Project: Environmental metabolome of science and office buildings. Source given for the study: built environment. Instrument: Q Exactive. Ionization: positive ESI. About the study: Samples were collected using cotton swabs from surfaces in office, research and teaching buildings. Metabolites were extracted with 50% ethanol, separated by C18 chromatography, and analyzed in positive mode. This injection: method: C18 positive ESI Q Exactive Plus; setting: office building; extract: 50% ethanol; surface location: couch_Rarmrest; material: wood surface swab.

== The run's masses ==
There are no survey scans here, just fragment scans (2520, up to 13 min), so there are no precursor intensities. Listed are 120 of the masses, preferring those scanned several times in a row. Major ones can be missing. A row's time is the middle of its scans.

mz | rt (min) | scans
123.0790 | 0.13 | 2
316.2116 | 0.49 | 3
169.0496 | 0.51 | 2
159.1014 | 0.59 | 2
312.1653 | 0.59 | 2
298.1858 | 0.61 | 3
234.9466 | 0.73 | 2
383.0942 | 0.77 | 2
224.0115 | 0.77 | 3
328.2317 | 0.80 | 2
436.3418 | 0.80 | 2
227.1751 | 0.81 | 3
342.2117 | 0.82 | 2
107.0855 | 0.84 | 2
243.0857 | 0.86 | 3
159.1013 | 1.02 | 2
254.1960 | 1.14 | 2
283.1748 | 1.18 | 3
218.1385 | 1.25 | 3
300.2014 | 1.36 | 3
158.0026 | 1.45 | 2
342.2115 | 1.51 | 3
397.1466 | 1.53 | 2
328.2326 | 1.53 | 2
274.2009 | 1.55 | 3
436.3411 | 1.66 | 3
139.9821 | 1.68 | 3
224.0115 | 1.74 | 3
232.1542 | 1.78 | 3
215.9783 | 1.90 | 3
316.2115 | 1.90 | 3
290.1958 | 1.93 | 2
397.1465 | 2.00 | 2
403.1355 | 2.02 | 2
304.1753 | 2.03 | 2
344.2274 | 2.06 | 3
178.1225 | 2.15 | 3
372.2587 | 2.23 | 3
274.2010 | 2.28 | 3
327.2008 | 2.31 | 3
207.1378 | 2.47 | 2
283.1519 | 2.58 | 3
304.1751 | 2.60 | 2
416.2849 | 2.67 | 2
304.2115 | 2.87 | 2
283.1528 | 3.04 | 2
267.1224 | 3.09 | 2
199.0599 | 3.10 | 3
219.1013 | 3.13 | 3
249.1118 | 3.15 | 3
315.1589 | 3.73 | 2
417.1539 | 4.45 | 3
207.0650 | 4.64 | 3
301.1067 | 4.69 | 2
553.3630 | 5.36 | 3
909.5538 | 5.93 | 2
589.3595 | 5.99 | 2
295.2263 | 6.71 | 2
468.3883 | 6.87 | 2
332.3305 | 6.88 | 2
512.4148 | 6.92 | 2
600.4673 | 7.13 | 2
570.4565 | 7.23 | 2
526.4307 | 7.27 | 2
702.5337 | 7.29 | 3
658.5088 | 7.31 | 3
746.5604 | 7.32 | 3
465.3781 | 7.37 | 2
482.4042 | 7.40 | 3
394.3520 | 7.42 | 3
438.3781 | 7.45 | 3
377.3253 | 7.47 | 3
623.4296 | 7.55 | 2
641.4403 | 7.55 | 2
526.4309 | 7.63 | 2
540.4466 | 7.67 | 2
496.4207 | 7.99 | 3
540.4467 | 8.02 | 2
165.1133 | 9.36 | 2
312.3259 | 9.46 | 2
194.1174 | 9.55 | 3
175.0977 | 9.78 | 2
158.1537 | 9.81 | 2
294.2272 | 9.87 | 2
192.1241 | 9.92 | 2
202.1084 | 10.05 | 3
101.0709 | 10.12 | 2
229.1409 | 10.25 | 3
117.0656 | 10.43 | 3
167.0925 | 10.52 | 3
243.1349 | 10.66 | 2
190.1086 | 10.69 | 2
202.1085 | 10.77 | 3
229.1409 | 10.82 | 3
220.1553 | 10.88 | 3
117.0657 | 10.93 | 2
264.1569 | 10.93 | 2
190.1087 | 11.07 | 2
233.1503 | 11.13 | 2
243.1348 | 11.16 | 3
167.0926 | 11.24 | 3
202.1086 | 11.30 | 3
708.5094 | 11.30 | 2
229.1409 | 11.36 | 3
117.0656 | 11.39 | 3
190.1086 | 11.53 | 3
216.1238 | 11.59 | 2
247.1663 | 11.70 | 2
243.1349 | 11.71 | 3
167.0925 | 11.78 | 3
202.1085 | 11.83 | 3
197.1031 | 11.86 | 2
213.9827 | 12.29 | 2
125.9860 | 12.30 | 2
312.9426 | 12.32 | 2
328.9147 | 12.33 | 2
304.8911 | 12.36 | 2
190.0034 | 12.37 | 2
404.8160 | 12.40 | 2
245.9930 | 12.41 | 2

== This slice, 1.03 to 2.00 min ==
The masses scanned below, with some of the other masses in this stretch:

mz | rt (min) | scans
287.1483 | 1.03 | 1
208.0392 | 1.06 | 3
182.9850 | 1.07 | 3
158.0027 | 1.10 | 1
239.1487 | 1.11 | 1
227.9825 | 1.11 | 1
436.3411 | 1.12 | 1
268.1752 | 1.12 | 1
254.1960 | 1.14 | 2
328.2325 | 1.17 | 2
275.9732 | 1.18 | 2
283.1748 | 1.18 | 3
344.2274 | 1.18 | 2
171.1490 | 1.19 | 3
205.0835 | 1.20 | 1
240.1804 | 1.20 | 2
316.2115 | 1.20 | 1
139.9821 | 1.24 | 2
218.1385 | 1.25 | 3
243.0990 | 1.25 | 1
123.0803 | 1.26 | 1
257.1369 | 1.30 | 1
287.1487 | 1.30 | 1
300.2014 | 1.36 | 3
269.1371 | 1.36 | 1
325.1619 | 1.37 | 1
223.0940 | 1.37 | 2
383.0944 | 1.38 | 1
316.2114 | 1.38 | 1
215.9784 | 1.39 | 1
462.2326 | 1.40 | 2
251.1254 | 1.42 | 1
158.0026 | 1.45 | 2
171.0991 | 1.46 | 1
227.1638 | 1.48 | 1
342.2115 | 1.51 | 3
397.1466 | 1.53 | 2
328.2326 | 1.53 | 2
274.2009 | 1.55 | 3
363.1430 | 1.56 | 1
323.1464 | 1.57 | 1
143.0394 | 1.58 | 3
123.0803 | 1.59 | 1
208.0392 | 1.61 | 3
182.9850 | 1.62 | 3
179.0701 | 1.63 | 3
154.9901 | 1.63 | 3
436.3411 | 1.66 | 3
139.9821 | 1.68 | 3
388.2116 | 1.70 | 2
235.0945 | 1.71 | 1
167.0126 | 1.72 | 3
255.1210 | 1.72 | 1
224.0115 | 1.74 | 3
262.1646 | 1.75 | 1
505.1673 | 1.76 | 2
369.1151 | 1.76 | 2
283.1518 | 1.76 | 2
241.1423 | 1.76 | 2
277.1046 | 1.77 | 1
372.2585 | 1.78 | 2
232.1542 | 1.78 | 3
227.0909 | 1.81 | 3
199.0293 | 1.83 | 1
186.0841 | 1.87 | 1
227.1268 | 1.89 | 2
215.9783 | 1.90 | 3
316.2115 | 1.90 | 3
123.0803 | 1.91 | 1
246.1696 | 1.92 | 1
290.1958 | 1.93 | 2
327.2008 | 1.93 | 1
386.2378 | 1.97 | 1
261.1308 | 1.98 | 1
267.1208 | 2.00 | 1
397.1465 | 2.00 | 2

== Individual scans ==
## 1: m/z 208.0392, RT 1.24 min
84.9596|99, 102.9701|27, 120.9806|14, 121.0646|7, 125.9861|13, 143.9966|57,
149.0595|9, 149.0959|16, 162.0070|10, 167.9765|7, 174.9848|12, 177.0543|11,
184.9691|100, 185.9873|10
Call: Unknown.

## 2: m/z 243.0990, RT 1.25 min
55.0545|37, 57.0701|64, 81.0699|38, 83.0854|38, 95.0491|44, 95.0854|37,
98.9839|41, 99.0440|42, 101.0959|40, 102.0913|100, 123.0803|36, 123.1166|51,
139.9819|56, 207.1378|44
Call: Ion formula probably C8H20O6P+. A better scan would help confirm this.
Fragment ions: m/z 55.0545 C4H7+; m/z 57.0701 C4H9+; m/z 81.0699 C6H9+; m/z 83.0854 C6H11+; m/z 95.0491 C6H7O+; m/z 95.0854 C7H11+; m/z 98.9839 H4O4P+; m/z 99.0440 C5H7O2+; m/z 101.0959 C6H13O+; m/z 123.0803 C8H11O+

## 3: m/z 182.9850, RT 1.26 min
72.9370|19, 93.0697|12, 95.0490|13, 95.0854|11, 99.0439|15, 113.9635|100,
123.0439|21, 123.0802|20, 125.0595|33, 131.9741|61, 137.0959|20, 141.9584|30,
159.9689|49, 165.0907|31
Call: Probably not a sample metabolite as such: iron adduct ion, FeC5H7N2O2+.

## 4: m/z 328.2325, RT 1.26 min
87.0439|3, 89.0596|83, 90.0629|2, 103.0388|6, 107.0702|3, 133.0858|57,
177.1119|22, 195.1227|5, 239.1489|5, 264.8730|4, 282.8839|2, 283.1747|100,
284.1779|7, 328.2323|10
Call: Tentatively CCOCCOCCOCCOCCOCCOCCO (C14H30O7, [M+NH4]+). Likely class: Organooxygen compounds.
Fragment ions: m/z 89.0596 C4H9O2+; m/z 103.0388 C4H7O3+; m/z 133.0858 C6H13O3+; m/z 177.1119 C8H17O4+; m/z 195.1227 C8H19O5+; m/z 239.1489 C10H23O6+ loss of C4H11NO; m/z 283.1747 C12H27O7+ loss of C2H7N; m/z 328.2323 precursor
Possible structures for C14H30O7 [M+NH4]+ (probability): 62% CCOCCOCCOCCOCCOCCOCCO; 38% something else

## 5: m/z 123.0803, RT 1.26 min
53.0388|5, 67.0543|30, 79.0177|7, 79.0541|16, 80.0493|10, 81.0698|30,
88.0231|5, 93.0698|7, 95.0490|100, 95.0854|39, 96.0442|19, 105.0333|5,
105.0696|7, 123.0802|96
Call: Likely formula C8H10O ([M+H]+, ion C8H11O+).
Fragment ions: m/z 53.0388 C4H5+ loss of C4H6O; m/z 67.0543 C5H7+ loss of C3H4O; m/z 79.0177 C5H3O+ loss of C3H8; m/z 79.0541 C6H7+ loss of C2H4O; m/z 81.0698 C6H9+ loss of C2H2O; m/z 93.0698 C7H9+ loss of CH2O; m/z 95.0490 C6H7O+ loss of C2H4; m/z 95.0854 C7H11+ loss of CO; m/z 105.0696 C8H9+ loss of H2O; m/z 123.0802 precursor
Possible structures for C8H10O [M+H]+ (probability): 6% 4-Ethylphenol, CCc1ccc(O)cc1; 3% 2-Phenylethanol, OCCc1ccccc1; 3% 2-Ethylphenol, CCc1ccccc1O; 88% something else

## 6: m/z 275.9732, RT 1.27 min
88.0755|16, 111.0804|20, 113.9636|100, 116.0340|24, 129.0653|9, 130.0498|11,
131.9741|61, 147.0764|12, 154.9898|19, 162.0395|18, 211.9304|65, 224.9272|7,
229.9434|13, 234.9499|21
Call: Likely inorganic or metal-containing ion.

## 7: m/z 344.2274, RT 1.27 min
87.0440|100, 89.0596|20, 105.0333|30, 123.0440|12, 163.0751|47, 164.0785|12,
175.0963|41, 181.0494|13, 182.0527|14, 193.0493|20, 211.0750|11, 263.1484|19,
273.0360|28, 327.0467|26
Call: Likely heptaethylene glycol, OCCOCCOCCOCCOCCOCCOCCO (C14H30O8, [M+NH4]+).
Fragment ions: m/z 87.0440 C4H7O2+; m/z 89.0596 C4H9O2+; m/z 105.0333 C7H5O+; m/z 123.0440 C7H7O2+; m/z 163.0751 C10H11O2+; m/z 175.0963 C8H15O4+; m/z 263.1484 C12H23O6+
Possible structures for C14H30O8 [M+NH4]+ (probability): 76% heptaethylene glycol, OCCOCCOCCOCCOCCOCCOCCO; 24% something else

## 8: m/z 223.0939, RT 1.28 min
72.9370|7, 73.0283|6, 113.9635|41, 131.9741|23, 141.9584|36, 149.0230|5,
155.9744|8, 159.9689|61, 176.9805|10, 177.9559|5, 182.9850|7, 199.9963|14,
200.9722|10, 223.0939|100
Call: Ion formula probably C10H16NaO4+. This ion alone may not settle the call. Much of the strong signal is not assigned to this ion.

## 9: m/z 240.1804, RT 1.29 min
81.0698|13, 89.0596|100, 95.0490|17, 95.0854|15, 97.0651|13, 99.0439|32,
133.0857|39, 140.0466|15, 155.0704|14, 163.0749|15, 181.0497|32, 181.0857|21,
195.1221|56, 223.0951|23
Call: Likely formula C10H22O5 ([M+NH4]+, ion C10H26NO5+). A better scan would help confirm this.
Fragment ions: m/z 81.0698 C6H9+; m/z 89.0596 C4H9O2+; m/z 95.0490 C6H7O+; m/z 95.0854 C7H11+; m/z 97.0651 C6H9O+; m/z 99.0439 C5H7O2+; m/z 195.1221 C8H19O5+ loss of C2H7N

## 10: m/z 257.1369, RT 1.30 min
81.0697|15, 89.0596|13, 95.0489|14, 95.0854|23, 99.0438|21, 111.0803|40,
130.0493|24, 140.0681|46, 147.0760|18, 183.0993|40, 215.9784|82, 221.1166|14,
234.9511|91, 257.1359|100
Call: Neutral losses: 2 H2O to 221.1166, C6H10O4 to 111.0803, C6H10O5 to 95.0854. By mass alone: 111.0803 C7H11O+, 99.0438 C5H7O2+, 95.0854 C7H11+, 95.0489 C6H7O+, 89.0596 C4H9O2+, 81.0697 C6H9+.

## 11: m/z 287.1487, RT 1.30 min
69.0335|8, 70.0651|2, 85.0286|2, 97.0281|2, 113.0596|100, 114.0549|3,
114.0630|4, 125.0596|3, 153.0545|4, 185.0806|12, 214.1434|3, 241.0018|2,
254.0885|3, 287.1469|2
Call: Tentatively C=C(C)C(=O)OCCOCCOCCOC(=O)C(=C)C (C14H22O6, [M+H]+).
Fragment ions: m/z 69.0335 C4H5O+; m/z 113.0596 C6H9O2+; m/z 185.0806 C9H13O4+; m/z 287.1469 precursor
Possible structures for C14H22O6 [M+H]+ (probability): 55% C=C(C)C(=O)OCCOCCOCCOC(=O)C(=C)C; 45% something else

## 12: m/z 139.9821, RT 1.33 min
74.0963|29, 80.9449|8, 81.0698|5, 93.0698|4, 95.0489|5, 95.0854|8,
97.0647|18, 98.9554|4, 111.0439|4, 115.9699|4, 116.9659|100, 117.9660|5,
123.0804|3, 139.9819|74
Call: No confident match or formula.

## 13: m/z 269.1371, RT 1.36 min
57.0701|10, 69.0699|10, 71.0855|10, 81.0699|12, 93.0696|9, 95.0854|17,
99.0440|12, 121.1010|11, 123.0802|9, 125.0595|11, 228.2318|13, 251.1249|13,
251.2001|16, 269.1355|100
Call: Neutral losses: C6H10O4 to 123.0802. By mass alone: 125.0595 C7H9O2+, 123.0802 C8H11O+, 121.1010 C9H13+, 99.0440 C5H7O2+, 95.0854 C7H11+, 93.0696 C7H9+, 81.0699 C6H9+, 71.0855 C5H11+, 69.0699 C5H9+, 57.0701 C4H9+.

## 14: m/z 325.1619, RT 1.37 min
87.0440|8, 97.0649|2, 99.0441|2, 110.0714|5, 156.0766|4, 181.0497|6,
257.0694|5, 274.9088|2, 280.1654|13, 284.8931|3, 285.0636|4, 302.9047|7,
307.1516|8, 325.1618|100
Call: Ion formula probably C15H26NaO6+.

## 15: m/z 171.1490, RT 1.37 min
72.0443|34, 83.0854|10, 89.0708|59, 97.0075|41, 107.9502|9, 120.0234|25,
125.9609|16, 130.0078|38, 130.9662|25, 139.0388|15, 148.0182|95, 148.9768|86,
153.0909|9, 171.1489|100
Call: Ion formula C9H19N2O+; adduct and structure open. A better scan would help confirm this. Much of the strong signal is not assigned to this ion.

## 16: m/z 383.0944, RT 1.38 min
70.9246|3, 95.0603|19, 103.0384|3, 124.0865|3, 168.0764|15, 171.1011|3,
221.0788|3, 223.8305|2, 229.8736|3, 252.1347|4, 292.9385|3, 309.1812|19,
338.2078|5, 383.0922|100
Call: Ion formula probably C15H20NaO10+. A better scan would help confirm this.

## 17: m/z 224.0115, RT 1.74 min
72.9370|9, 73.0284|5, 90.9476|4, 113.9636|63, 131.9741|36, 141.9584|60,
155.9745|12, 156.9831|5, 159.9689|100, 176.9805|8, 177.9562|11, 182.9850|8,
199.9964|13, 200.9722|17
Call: Probably not a sample metabolite as such: iron adduct ion, FeC7H10N3O2+.

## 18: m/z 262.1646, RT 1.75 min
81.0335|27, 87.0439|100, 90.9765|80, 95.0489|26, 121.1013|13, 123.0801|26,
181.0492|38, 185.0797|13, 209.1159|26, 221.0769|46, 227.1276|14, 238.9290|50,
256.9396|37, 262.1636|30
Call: Ion formula probably C12H24NO5+.
Fragment ions: m/z 81.0335 C5H5O+; m/z 87.0439 C4H7O2+; m/z 95.0489 C6H7O+; m/z 121.1013 C9H13+; m/z 123.0801 C8H11O+; m/z 185.0797 C9H13O4+; m/z 227.1276 C12H19O4+ loss of H2O + NH3; m/z 262.1636 precursor

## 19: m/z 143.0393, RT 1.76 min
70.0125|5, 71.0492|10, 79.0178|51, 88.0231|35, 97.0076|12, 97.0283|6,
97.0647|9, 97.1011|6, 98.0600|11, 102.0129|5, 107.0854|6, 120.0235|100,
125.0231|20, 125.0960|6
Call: By mass alone: 98.0600 C5H8NO+, 97.0647 C6H9O+, 71.0492 C4H7O+.

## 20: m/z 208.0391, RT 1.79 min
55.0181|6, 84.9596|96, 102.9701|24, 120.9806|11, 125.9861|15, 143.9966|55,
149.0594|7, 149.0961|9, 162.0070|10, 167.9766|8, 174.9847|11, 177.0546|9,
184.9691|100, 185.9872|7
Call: By mass alone: 55.0181 C3H3O+.

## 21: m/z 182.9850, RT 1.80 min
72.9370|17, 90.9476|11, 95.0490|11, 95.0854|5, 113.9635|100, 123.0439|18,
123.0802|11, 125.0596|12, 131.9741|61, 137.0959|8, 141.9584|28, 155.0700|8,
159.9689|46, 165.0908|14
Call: Probably not a sample metabolite as such: iron adduct ion, FeC5H7N2O2+. A better scan would help confirm this.

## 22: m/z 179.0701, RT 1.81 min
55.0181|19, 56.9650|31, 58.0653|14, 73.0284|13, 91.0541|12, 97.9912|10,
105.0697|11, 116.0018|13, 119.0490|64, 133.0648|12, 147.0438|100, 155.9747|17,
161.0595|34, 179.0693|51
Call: Likely formula C10H10O3 ([M+H]+, ion C10H11O3+). A better scan would help confirm this.
Fragment ions: m/z 55.0181 C3H3O+; m/z 73.0284 C3H5O2+; m/z 91.0541 C7H7+ loss of C3H4O3; m/z 105.0697 C8H9+ loss of C2H2O3; m/z 119.0490 C8H7O+ loss of C2H4O2; m/z 133.0648 C9H9O+ loss of CH2O2; m/z 147.0438 C9H7O2+ loss of CH4O; m/z 161.0595 C10H9O2+ loss of H2O; m/z 179.0693 precursor
Possible structures for C10H10O3 [M+H]+ (probability): 20% Coniferyl aldehyde, COc1cc(C=CC=O)ccc1O; 5% 3-(3-hydroxy-4-methoxyphenyl)prop-2-enal, COc1ccc(C=CC=O)cc1O; 3% Methyl 4-hydroxycinnamate, COC(=O)C=Cc1ccc(O)cc1; 72% something else

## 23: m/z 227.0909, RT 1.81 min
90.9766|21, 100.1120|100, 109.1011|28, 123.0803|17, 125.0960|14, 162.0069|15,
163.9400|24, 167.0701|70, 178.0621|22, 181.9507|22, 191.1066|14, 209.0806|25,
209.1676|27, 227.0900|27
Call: Likely formula C11H14O5 ([M+H]+, ion C11H15O5+).
Fragment ions: m/z 109.1011 C8H13+; m/z 123.0803 C8H11O+; m/z 125.0960 C8H13O+; m/z 167.0701 C9H11O3+ loss of C2H4O2; m/z 178.0621 C10H10O3+•; m/z 209.0806 C11H13O4+ loss of H2O; m/z 227.0900 precursor

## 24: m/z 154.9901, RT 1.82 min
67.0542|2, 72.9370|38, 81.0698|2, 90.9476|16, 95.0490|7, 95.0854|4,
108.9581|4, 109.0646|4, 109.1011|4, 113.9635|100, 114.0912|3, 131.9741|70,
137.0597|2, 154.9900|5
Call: Likely inorganic or metal-containing ion.

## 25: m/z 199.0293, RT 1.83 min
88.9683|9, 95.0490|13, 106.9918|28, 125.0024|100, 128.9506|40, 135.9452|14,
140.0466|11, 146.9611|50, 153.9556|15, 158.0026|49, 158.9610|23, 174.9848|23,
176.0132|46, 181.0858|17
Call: No annotation.

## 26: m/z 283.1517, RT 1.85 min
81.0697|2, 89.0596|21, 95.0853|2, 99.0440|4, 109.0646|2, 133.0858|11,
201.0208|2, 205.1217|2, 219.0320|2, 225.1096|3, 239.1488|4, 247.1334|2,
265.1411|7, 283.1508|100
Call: Neutral losses: H2O to 265.1411. By mass alone: 133.0858 C6H13O3+, 99.0440 C5H7O2+, 95.0853 C7H11+, 89.0596 C4H9O2+, 81.0697 C6H9+. Possible markers: 133.0858 (polyethylene glycol unit), 89.0596 (polyethylene glycol unit). Formula candidates: C13H24NaO5+ 0.30.

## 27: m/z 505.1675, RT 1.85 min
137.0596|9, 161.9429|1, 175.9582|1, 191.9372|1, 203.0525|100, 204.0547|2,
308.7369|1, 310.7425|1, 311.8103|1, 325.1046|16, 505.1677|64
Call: [M+Na]+ of C23H30O11; a weak lead is Hovetrichoside A, COc1cc(C(CO)C(OC2OC(CO)C(O)C(O)C2O)c2ccc(O)c(OC)c2)ccc1O or something close to it. Likely class: Stilbenes.
Fragment ions: m/z 137.0596 C8H9O2+; m/z 203.0525 C6H12NaO6+; m/z 325.1046 C17H18NaO5+; m/z 505.1677 precursor

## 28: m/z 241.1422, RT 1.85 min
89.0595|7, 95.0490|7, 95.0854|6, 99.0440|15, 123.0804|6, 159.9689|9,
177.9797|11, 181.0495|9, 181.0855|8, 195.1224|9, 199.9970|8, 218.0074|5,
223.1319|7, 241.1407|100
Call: Neutral losses: H2O to 223.1319, C6H10O4 to 95.0854. By mass alone: 123.0804 C8H11O+, 99.0440 C5H7O2+, 95.0854 C7H11+, 95.0490 C6H7O+, 89.0595 C4H9O2+. Possible markers: 89.0595 (polyethylene glycol unit).

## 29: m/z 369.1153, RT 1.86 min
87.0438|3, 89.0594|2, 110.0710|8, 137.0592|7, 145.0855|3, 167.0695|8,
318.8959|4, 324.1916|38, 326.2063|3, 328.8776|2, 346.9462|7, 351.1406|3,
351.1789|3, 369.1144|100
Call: Ion formula probably C15H22NaO9+. A better scan would help confirm this.

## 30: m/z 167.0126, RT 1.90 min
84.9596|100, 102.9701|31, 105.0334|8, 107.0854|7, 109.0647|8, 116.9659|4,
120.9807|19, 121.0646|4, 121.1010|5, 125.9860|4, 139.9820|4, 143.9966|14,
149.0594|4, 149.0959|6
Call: Likely inorganic or metal-containing ion.

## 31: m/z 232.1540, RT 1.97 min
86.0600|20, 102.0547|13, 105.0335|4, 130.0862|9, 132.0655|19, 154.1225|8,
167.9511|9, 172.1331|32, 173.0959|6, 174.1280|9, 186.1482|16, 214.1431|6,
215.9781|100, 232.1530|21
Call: Ion formula probably C11H22NO4+.

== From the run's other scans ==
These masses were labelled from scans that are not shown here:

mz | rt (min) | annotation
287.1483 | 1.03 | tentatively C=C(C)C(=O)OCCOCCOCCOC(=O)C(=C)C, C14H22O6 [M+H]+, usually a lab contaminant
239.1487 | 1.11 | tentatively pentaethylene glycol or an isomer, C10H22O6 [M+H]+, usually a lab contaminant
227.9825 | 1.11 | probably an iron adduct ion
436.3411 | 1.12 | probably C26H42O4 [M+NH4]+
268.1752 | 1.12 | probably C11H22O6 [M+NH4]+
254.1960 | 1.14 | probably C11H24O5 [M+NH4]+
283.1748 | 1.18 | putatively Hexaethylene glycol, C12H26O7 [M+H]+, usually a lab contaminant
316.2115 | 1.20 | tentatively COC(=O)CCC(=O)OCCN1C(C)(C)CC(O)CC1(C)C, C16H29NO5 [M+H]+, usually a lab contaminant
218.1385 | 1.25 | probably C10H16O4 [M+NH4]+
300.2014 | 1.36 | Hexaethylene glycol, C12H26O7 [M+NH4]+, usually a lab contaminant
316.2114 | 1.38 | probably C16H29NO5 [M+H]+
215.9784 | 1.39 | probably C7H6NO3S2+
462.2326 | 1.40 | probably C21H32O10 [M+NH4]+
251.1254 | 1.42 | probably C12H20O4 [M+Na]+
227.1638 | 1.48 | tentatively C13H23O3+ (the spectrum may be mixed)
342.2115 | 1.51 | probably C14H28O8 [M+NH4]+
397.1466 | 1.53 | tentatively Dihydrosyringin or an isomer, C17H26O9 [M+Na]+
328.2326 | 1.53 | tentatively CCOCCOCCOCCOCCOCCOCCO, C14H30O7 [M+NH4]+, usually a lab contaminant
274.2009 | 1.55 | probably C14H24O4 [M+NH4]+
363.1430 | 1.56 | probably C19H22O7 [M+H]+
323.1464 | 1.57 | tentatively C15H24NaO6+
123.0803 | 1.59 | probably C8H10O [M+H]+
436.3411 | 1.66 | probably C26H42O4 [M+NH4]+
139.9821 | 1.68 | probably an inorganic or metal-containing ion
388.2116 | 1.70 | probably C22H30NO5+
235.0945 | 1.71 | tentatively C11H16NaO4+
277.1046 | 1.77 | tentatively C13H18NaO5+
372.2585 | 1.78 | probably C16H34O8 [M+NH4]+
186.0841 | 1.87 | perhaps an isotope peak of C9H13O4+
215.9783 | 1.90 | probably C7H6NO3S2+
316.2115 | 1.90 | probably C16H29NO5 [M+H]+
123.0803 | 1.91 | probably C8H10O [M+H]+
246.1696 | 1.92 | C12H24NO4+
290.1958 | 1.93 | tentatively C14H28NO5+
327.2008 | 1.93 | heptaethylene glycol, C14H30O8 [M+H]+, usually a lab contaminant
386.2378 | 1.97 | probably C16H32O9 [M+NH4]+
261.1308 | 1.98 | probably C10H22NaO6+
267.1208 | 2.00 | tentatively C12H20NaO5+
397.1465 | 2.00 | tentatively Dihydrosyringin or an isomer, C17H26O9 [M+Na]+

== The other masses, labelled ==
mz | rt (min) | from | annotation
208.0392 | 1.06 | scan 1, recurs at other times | not assigned (perhaps background, or a peak's tail)
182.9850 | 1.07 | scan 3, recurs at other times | probably an iron adduct ion (perhaps background, or a peak's tail)
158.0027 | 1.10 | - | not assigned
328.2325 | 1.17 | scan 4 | tentatively CCOCCOCCOCCOCCOCCOCCO, C14H30O7 [M+NH4]+, usually a lab contaminant
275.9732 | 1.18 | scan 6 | probably an inorganic or metal-containing ion
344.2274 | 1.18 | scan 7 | likely heptaethylene glycol, C14H30O8 [M+NH4]+, usually a lab contaminant
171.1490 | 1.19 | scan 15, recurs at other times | probably C9H19N2O+ (the spectrum may be mixed) (perhaps background, or a peak's tail)
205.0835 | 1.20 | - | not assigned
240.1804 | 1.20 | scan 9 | probably C10H22O5 [M+NH4]+
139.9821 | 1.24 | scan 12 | not assigned
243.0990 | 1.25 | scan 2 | tentatively C8H20O6P+
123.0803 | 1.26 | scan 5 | probably C8H10O [M+H]+
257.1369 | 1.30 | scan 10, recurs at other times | not assigned (perhaps background, or a peak's tail)
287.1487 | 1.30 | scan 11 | tentatively C=C(C)C(=O)OCCOCCOCCOC(=O)C(=C)C, C14H22O6 [M+H]+, usually a lab contaminant
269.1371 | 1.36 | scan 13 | not assigned
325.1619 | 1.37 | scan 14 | tentatively C15H26NaO6+
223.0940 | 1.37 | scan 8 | tentatively C10H16NaO4+ (the spectrum may be mixed)
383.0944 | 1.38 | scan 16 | tentatively C15H20NaO10+
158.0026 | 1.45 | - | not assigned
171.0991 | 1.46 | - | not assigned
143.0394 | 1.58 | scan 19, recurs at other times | not assigned (perhaps background, or a peak's tail)
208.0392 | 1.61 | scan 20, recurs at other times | not assigned (perhaps background, or a peak's tail)
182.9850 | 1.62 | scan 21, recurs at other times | probably an iron adduct ion (perhaps background, or a peak's tail)
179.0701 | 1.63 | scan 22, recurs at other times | probably C10H10O3 [M+H]+ (perhaps background, or a peak's tail)
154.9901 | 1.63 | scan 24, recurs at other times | probably an inorganic or metal-containing ion (perhaps background, or a peak's tail)
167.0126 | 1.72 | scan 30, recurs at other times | probably an inorganic or metal-containing ion (perhaps background, or a peak's tail)
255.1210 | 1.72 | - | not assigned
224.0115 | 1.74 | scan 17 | probably an iron adduct ion
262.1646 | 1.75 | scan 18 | tentatively C12H24NO5+
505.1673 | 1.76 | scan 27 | tentatively Hovetrichoside A or an isomer, C23H30O11 [M+Na]+
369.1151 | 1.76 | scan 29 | tentatively C15H22NaO9+
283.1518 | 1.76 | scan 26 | not assigned
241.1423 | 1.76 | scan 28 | not assigned
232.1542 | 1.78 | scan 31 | tentatively C11H22NO4+
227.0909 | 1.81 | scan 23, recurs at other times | probably C11H14O5 [M+H]+ (perhaps background, or a peak's tail)
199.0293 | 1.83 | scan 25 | not assigned
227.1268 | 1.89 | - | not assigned